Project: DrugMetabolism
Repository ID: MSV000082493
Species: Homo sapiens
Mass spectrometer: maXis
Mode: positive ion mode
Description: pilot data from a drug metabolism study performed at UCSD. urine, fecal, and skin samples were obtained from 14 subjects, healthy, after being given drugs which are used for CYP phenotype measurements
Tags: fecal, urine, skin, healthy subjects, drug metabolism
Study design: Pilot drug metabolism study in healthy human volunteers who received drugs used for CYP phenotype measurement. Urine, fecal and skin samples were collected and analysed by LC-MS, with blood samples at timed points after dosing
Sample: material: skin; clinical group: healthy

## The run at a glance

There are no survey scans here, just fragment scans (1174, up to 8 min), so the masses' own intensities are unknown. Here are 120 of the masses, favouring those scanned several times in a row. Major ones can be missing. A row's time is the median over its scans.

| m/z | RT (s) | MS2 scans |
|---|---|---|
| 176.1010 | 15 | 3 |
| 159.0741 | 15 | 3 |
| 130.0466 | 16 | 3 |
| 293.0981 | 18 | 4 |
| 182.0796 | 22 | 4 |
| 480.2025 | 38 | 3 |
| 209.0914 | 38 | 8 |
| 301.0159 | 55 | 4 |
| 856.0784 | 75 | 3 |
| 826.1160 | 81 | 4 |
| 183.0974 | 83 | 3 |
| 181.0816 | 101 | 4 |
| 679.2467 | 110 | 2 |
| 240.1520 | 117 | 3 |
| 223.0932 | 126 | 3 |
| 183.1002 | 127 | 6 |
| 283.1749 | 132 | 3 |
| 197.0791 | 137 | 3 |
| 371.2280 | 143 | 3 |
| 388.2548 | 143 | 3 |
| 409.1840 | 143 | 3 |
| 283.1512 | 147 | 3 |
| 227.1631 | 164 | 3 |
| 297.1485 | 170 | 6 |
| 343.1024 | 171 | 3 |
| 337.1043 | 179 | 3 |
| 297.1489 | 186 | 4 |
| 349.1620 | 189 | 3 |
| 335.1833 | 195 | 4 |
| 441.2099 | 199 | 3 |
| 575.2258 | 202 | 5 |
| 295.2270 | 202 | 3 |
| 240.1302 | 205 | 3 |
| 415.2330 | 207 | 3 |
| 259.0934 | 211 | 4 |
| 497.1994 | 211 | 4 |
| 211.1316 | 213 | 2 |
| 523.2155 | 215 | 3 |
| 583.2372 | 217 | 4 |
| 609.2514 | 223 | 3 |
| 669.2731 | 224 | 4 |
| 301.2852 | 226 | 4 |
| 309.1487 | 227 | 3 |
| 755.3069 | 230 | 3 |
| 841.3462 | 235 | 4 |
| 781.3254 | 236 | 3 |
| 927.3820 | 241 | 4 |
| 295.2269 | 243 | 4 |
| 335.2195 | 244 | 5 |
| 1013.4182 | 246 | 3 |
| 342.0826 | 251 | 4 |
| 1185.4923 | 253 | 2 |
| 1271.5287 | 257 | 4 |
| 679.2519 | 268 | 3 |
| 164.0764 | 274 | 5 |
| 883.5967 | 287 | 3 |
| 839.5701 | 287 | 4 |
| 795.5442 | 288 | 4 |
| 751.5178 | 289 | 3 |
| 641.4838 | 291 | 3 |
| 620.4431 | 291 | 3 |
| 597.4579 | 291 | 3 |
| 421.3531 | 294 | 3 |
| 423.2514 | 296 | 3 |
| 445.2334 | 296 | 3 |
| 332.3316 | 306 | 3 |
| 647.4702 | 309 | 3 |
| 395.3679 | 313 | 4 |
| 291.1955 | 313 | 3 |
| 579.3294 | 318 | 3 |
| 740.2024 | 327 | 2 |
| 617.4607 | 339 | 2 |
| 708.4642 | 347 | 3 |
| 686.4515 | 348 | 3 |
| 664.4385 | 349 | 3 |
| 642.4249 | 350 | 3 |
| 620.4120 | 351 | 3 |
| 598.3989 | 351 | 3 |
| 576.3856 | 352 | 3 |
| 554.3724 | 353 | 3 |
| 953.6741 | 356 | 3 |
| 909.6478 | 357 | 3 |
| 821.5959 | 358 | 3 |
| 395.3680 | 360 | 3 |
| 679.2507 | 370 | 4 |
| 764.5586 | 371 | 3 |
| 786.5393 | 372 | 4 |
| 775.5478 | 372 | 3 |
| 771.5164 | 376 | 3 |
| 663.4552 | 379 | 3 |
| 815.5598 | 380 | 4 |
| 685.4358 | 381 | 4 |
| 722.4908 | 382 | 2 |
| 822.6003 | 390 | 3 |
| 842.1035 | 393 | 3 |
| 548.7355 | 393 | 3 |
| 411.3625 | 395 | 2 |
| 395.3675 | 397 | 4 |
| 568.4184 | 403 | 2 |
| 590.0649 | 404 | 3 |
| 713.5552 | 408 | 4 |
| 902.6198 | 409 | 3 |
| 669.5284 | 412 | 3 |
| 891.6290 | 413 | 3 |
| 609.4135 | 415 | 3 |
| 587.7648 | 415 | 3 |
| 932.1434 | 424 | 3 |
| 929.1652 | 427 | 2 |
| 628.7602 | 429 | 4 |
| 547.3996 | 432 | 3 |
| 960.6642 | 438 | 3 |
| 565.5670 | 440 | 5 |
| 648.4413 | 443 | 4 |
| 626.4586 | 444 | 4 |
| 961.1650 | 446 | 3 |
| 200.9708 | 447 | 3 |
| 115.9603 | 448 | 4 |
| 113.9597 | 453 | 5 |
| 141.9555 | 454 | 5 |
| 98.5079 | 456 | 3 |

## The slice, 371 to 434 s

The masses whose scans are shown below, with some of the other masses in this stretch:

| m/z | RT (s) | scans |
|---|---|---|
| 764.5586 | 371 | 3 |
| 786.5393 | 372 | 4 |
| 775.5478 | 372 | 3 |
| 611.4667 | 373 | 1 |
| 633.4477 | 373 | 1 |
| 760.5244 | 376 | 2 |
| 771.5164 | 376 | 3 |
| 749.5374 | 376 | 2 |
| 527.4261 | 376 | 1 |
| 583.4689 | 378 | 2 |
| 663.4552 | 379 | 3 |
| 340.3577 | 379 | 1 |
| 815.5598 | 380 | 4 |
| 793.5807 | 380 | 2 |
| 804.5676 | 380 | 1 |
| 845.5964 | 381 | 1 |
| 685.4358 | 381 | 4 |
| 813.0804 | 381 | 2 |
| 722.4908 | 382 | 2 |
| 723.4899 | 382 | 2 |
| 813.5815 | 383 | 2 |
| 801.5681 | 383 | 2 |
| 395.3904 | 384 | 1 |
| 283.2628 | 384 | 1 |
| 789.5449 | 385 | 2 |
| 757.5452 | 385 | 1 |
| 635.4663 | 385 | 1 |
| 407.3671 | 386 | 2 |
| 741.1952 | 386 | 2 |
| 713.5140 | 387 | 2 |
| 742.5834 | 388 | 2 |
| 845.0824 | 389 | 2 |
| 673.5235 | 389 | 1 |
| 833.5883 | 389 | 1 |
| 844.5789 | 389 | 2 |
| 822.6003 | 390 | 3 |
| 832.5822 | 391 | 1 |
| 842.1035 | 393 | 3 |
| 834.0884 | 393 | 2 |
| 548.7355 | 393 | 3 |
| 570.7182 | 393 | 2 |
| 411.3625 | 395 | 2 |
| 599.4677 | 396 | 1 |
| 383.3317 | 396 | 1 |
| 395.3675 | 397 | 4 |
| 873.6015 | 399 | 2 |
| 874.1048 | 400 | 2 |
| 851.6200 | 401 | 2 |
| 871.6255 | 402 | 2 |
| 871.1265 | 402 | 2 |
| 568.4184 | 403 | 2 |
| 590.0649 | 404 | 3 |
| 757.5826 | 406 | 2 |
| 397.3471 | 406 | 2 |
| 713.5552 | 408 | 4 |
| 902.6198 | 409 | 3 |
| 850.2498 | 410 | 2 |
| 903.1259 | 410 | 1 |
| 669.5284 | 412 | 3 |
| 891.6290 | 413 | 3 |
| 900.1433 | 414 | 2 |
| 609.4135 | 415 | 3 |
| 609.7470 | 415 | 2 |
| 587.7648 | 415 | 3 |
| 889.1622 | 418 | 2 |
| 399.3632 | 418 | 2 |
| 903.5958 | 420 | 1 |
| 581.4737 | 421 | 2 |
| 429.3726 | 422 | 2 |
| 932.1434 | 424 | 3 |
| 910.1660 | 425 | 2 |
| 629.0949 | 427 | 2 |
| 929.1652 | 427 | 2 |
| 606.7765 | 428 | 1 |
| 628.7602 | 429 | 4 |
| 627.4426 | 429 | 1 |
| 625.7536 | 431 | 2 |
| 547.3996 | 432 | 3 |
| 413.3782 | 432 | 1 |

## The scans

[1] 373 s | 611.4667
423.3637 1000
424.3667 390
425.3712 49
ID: Ion C39H63O5+, likely [M+H]+ of C39H62O5; structure open. Class: Prenol lipids.
Peak assignments: 423.3637 C30H47O+

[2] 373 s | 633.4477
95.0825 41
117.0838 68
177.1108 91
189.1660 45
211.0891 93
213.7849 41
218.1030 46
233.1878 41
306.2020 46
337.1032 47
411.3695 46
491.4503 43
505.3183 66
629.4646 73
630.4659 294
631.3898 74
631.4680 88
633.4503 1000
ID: Elutes with scan 1, and together they fit one molecule, C39H62O5, as [M+H]+ there and [M+Na]+ here. So this ion is probably C39H62NaO5+.

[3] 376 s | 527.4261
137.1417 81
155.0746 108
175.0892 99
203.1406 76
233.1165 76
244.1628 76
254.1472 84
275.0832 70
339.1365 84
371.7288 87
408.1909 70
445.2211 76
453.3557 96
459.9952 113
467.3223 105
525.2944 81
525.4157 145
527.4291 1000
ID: Ion formula probably C29H60NaO6+. This ion alone may not settle the call.

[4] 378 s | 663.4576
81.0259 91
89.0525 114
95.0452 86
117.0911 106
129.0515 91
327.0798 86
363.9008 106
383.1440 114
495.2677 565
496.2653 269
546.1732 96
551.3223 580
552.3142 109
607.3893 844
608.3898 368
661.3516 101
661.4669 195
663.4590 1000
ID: Precursor loses C4H8 to 607.3893. No formula scored well. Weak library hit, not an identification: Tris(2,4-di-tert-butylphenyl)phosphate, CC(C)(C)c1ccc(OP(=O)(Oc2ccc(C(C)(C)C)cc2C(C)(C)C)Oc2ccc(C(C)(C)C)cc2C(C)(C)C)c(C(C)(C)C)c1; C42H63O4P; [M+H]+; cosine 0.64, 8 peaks.

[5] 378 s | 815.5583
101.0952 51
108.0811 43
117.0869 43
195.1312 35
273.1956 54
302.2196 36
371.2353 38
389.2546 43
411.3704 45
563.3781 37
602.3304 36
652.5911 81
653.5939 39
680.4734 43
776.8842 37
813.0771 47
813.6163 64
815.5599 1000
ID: Ion formula probably C46H81NaO8P+. This ion alone may not settle the call.

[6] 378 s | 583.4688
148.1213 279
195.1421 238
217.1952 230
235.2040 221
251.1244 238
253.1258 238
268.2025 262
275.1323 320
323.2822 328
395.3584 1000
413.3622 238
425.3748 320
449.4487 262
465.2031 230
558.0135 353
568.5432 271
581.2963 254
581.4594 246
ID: Ion formula probably C38H63O4+. A better scan would help confirm this.

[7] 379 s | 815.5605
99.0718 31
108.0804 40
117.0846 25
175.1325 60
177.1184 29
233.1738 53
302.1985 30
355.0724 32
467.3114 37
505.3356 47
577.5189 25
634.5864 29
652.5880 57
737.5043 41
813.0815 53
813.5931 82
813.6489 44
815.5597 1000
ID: Ion formula probably C46H81NaO8P+. This ion alone may not settle the call.

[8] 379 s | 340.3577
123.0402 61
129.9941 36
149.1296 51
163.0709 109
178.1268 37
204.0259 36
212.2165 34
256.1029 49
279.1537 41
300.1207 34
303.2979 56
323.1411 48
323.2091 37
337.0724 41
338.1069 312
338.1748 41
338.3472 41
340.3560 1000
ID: Ion formula probably C22H46NO+. A better scan would help confirm this.

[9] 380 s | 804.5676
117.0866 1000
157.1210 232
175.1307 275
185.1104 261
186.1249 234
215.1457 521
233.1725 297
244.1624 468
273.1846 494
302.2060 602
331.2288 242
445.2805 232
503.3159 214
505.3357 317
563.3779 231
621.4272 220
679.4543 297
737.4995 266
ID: Ion formula probably C45H79N3O7P+. This ion alone may not settle the call.
Peak assignments: 737.4995 C44H70N2O5P+; 621.4272 C36H62O6P+; 505.3357 C25H50N2O6P+; 503.3159 C26H48O7P+; 302.2060 C14H28N3O4+; 273.1846 C18H25O2+; 244.1624 C11H22N3O3+; 233.1725 C12H25O4+; 157.1210 C9H17O2+

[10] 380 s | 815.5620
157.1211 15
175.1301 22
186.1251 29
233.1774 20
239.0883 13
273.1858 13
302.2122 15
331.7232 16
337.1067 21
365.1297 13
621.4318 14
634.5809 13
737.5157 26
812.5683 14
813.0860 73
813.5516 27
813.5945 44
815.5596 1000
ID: Ion formula probably C46H81NaO8P+. This ion alone may not settle the call.

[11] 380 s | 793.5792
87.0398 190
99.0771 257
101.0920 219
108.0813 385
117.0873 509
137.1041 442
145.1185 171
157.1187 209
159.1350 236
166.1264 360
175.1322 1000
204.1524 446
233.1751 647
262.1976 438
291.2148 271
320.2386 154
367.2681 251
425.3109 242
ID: Ion formula probably C44H83NaO8P+. This ion alone may not settle the call. Much of the strong signal is not assigned to this ion.

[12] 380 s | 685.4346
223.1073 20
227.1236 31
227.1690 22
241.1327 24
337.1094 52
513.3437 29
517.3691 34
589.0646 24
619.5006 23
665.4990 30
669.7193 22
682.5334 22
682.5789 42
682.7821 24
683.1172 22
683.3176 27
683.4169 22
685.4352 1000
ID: Composition C42H63NaO4P+; not identified further. This ion alone may not settle the call.

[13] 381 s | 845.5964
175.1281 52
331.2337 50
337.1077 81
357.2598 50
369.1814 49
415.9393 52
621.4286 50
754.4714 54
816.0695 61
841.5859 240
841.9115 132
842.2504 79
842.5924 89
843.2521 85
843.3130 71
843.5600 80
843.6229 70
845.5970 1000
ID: Ion formula probably C44H86NaO13+. A better scan would help confirm this.

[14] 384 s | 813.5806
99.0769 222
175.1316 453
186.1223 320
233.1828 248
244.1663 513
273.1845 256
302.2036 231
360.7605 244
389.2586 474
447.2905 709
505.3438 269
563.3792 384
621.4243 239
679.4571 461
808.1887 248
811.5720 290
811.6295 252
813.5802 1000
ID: Ion formula probably C47H83NaO7P+. This ion alone may not settle the call.
Peak assignments: 813.5802 precursor; 447.2905 C30H39O3+; 273.1845 C18H25O2+; 175.1316 C9H19O3+

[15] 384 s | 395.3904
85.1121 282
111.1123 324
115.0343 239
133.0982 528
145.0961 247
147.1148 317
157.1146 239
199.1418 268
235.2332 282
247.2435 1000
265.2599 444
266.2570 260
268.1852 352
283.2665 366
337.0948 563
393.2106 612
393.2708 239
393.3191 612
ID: No formula scored well. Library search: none.

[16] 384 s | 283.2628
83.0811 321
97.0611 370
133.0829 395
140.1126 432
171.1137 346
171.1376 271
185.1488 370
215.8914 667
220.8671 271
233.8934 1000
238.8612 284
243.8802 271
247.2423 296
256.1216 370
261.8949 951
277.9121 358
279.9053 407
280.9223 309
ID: Ion formula probably C18H35O2+. Much of the strong signal is not assigned to this ion.

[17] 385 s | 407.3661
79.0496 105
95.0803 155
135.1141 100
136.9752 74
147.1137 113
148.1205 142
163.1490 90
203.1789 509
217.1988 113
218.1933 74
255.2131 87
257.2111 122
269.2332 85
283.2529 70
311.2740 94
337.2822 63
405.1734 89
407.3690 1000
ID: Composition C30H47+; not identified further. A better scan would help confirm this.

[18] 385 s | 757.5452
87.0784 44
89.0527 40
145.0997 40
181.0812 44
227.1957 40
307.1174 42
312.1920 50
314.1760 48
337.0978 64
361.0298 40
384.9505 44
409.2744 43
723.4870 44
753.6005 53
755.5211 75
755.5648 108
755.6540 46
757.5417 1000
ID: Ion formula probably C40H78NaO11+. This ion alone may not settle the call.

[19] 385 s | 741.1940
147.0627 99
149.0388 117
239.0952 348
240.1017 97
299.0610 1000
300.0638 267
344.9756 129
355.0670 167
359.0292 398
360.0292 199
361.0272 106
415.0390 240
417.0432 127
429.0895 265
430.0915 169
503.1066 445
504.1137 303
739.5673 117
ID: Reads as siloxane background ion.

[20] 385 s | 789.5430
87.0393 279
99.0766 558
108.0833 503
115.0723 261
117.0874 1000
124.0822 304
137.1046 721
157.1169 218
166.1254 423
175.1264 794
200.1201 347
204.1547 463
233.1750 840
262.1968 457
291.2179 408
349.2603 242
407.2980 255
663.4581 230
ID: Ion formula probably C46H78O8P+. This ion alone may not settle the call. Much of the strong signal is not assigned to this ion.

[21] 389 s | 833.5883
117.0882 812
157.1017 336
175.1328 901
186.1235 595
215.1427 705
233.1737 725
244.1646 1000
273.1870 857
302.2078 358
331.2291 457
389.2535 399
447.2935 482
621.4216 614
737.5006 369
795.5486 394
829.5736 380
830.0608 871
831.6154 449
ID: A weak lead: PC 40:7, C48H82NO8P, [M+H]+. What was isolated is the M+1 isotope of that ion.

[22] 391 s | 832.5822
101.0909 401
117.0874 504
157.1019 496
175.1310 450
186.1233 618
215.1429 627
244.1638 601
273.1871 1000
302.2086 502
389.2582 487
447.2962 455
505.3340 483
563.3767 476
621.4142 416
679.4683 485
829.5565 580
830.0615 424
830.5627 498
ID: Ion formula probably C48H83NO8P+. A better scan would help confirm this.
Peak assignments: 679.4683 C39H68O7P+; 302.2086 C19H28NO2+; 215.1429 C15H19O+; 175.1310 C9H19O3+; 157.1019 C12H13+

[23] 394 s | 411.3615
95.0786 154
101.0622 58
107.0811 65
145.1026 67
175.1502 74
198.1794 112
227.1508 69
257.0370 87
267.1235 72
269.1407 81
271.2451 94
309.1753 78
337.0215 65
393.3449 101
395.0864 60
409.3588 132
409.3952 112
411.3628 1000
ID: Ion formula probably C29H47O+. A better scan would help confirm this.

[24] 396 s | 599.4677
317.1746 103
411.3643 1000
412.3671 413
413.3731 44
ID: Ion C38H63O5+, likely [M+H]+ of C38H62O5; structure open.
Peak assignments: 411.3643 C29H47O+; 317.1746 C19H25O4+
Ranked candidates for C38H62O5 [M+H]+: CCC(CCC(C)C1CCC2C3C(=O)C=C4CC(OC(=O)CCCCCCCC(=O)O)CCC4(C)C3CCC12C)C(C)C (in silico), p=15%; other, p=85%

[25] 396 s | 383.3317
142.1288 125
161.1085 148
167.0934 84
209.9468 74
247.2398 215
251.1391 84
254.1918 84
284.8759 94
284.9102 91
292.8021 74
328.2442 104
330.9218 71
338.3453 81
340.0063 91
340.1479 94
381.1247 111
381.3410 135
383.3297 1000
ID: Ion formula probably C27H43O+. A better scan would help confirm this.

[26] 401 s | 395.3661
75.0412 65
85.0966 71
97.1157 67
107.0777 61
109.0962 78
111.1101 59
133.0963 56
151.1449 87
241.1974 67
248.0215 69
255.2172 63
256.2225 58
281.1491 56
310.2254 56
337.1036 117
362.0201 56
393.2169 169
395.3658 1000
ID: Ion formula probably C29H47+. A better scan would help confirm this.

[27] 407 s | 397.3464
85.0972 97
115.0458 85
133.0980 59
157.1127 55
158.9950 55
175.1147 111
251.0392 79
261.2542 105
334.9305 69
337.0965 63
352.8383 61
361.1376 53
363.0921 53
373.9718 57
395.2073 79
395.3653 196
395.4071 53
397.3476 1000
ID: Ion formula probably C28H45O+. A better scan would help confirm this.

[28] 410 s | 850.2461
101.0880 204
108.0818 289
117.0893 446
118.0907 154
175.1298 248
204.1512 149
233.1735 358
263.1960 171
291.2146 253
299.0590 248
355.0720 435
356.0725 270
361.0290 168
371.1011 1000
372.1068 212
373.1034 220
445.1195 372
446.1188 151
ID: Reads as siloxane background ion. A better scan would help confirm this.

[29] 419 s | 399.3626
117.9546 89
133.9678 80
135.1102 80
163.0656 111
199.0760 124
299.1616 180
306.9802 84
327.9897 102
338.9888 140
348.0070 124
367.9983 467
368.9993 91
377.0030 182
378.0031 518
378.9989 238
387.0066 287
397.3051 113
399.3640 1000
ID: Ion formula probably C28H47O+. A better scan would help confirm this. Much of the strong signal is not assigned to this ion.

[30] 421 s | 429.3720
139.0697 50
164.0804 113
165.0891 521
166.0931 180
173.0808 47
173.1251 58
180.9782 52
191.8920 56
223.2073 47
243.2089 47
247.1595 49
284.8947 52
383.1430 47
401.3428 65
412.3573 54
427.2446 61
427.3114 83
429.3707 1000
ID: Composition C29H49O2+; not identified further.

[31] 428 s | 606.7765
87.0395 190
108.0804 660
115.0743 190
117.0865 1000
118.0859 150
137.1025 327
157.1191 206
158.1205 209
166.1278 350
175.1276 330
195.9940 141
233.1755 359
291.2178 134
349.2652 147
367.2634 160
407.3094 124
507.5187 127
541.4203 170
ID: Low-mass fragments fit 118.0859 C5H12NO2+. No formula scored well. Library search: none.

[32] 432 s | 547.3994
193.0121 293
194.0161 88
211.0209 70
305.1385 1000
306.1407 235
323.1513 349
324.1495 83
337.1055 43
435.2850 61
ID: [M+H]+ of C33H54O6; a weak lead is Tris(2-ethylhexyl)trimellitate, CCCCC(CC)COC(=O)c1ccc(C(=O)OCC(CC)CCCC)c(C(=O)OCC(CC)CCCC)c1 or something close to it. A better scan would help confirm this.
Peak assignments: 305.1385 C17H21O5+; 211.0209 C9H7O6+; 193.0121 C9H5O5+
Ranked candidates for C33H54O6 [M+H]+: Tris(2-ethylhexyl)trimellitate, CCCCC(CC)COC(=O)c1ccc(C(=O)OCC(CC)CCCC)c(C(=O)OCC(CC)CCCC)c1, p=34%; trioctyl benzene-1,2,4-tricarboxylate, CCCCCCCCOC(=O)c1ccc(C(=O)OCCCCCCCC)c(C(=O)OCCCCCCCC)c1, p=15%; CCCCCC(C)COC(=O)c1ccc(C(=O)OCCC(C)CCCC)c(C(=O)OCCCCC(C)CC)c1, p=4%; tris(2-methylheptyl) benzene-1,2,4-tricarboxylate, CCCCCC(C)COC(=O)c1ccc(C(=O)OCC(C)CCCCC)c(C(=O)OCC(C)CCCCC)c1, p=4%; other, p=43%

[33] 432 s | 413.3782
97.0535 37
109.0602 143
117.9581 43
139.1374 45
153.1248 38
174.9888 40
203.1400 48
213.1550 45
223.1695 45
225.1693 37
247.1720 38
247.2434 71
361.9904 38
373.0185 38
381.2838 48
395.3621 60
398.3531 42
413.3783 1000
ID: Ion formula probably C29H49O+.

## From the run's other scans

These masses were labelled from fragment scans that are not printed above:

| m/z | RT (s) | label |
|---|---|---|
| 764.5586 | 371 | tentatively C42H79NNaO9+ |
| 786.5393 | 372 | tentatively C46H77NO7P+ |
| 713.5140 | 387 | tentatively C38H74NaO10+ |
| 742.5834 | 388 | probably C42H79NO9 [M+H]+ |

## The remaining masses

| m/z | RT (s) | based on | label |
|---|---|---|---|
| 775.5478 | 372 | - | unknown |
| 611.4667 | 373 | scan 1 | probably C39H62O5 [M+H]+ |
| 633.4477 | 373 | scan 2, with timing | probably [M+Na]+ of the molecule that gives 611.4667 (C39H62O5) |
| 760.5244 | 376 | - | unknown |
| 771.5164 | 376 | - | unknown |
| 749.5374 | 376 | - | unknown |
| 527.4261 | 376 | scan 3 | tentatively C29H60NaO6+ |
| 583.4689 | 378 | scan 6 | tentatively C38H63O4+ |
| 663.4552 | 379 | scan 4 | unknown |
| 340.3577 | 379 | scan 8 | tentatively C22H46NO+ |
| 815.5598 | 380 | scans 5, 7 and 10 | tentatively C46H81NaO8P+ |
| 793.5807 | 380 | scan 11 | tentatively C44H83NaO8P+ (the spectrum may be mixed) |
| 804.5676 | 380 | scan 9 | tentatively C45H79N3O7P+ |
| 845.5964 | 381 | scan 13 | tentatively C44H86NaO13+ |
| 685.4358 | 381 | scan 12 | probably C42H63NaO4P+ |
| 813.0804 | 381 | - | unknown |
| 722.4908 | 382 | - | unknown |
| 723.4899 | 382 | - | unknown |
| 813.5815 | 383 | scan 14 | tentatively C47H83NaO7P+ |
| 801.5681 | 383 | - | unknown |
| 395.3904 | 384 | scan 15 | unknown |
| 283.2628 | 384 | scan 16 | tentatively C18H35O2+ (the spectrum may be mixed) |
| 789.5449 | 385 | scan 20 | tentatively C46H78O8P+ (the spectrum may be mixed) |
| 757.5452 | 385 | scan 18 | tentatively C40H78NaO11+ |
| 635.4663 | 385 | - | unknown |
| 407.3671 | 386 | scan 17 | probably C30H47+ |
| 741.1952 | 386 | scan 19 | probably a siloxane background ion |
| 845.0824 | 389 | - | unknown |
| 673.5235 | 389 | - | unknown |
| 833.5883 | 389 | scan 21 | perhaps an isotope peak of C48H83NO8P+ |
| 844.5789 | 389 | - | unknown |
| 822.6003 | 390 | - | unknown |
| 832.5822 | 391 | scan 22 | tentatively C48H83NO8P+ |
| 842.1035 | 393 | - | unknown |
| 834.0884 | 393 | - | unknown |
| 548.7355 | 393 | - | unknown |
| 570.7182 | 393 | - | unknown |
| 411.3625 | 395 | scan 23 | tentatively C29H47O+ |
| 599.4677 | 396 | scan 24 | probably C38H62O5 [M+H]+ |
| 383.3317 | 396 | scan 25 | tentatively C27H43O+ |
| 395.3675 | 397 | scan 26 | tentatively C29H47+ |
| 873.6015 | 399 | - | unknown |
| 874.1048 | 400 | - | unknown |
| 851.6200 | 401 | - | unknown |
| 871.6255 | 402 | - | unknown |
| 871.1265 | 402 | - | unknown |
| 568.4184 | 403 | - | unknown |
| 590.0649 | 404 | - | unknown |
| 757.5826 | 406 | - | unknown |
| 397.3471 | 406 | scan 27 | tentatively C28H45O+ |
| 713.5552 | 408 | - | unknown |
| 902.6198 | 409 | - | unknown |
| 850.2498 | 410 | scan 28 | probably a siloxane background ion |
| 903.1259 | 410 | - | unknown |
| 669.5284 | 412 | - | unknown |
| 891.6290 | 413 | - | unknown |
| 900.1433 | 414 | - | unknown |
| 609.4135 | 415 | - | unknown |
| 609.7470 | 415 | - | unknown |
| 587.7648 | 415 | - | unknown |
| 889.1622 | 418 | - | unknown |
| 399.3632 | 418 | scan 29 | tentatively C28H47O+ (the spectrum may be mixed) |
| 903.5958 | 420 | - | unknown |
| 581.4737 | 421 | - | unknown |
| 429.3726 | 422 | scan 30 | probably C29H49O2+ |
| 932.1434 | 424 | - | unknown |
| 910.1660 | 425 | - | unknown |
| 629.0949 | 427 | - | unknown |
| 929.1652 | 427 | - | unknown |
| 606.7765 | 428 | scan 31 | unknown |
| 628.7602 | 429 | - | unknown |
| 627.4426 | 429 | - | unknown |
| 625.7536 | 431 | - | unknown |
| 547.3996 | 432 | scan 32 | tentatively Tris(2-ethylhexyl)trimellitate or an isomer, C33H54O6 [M+H]+, usually a lab contaminant |
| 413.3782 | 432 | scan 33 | tentatively C29H49O+ |

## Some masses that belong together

- At 373 s, 2 masses probably come from one molecule, C39H62O5: 611.4667 [M+H]+ and 633.4477 [M+Na]+.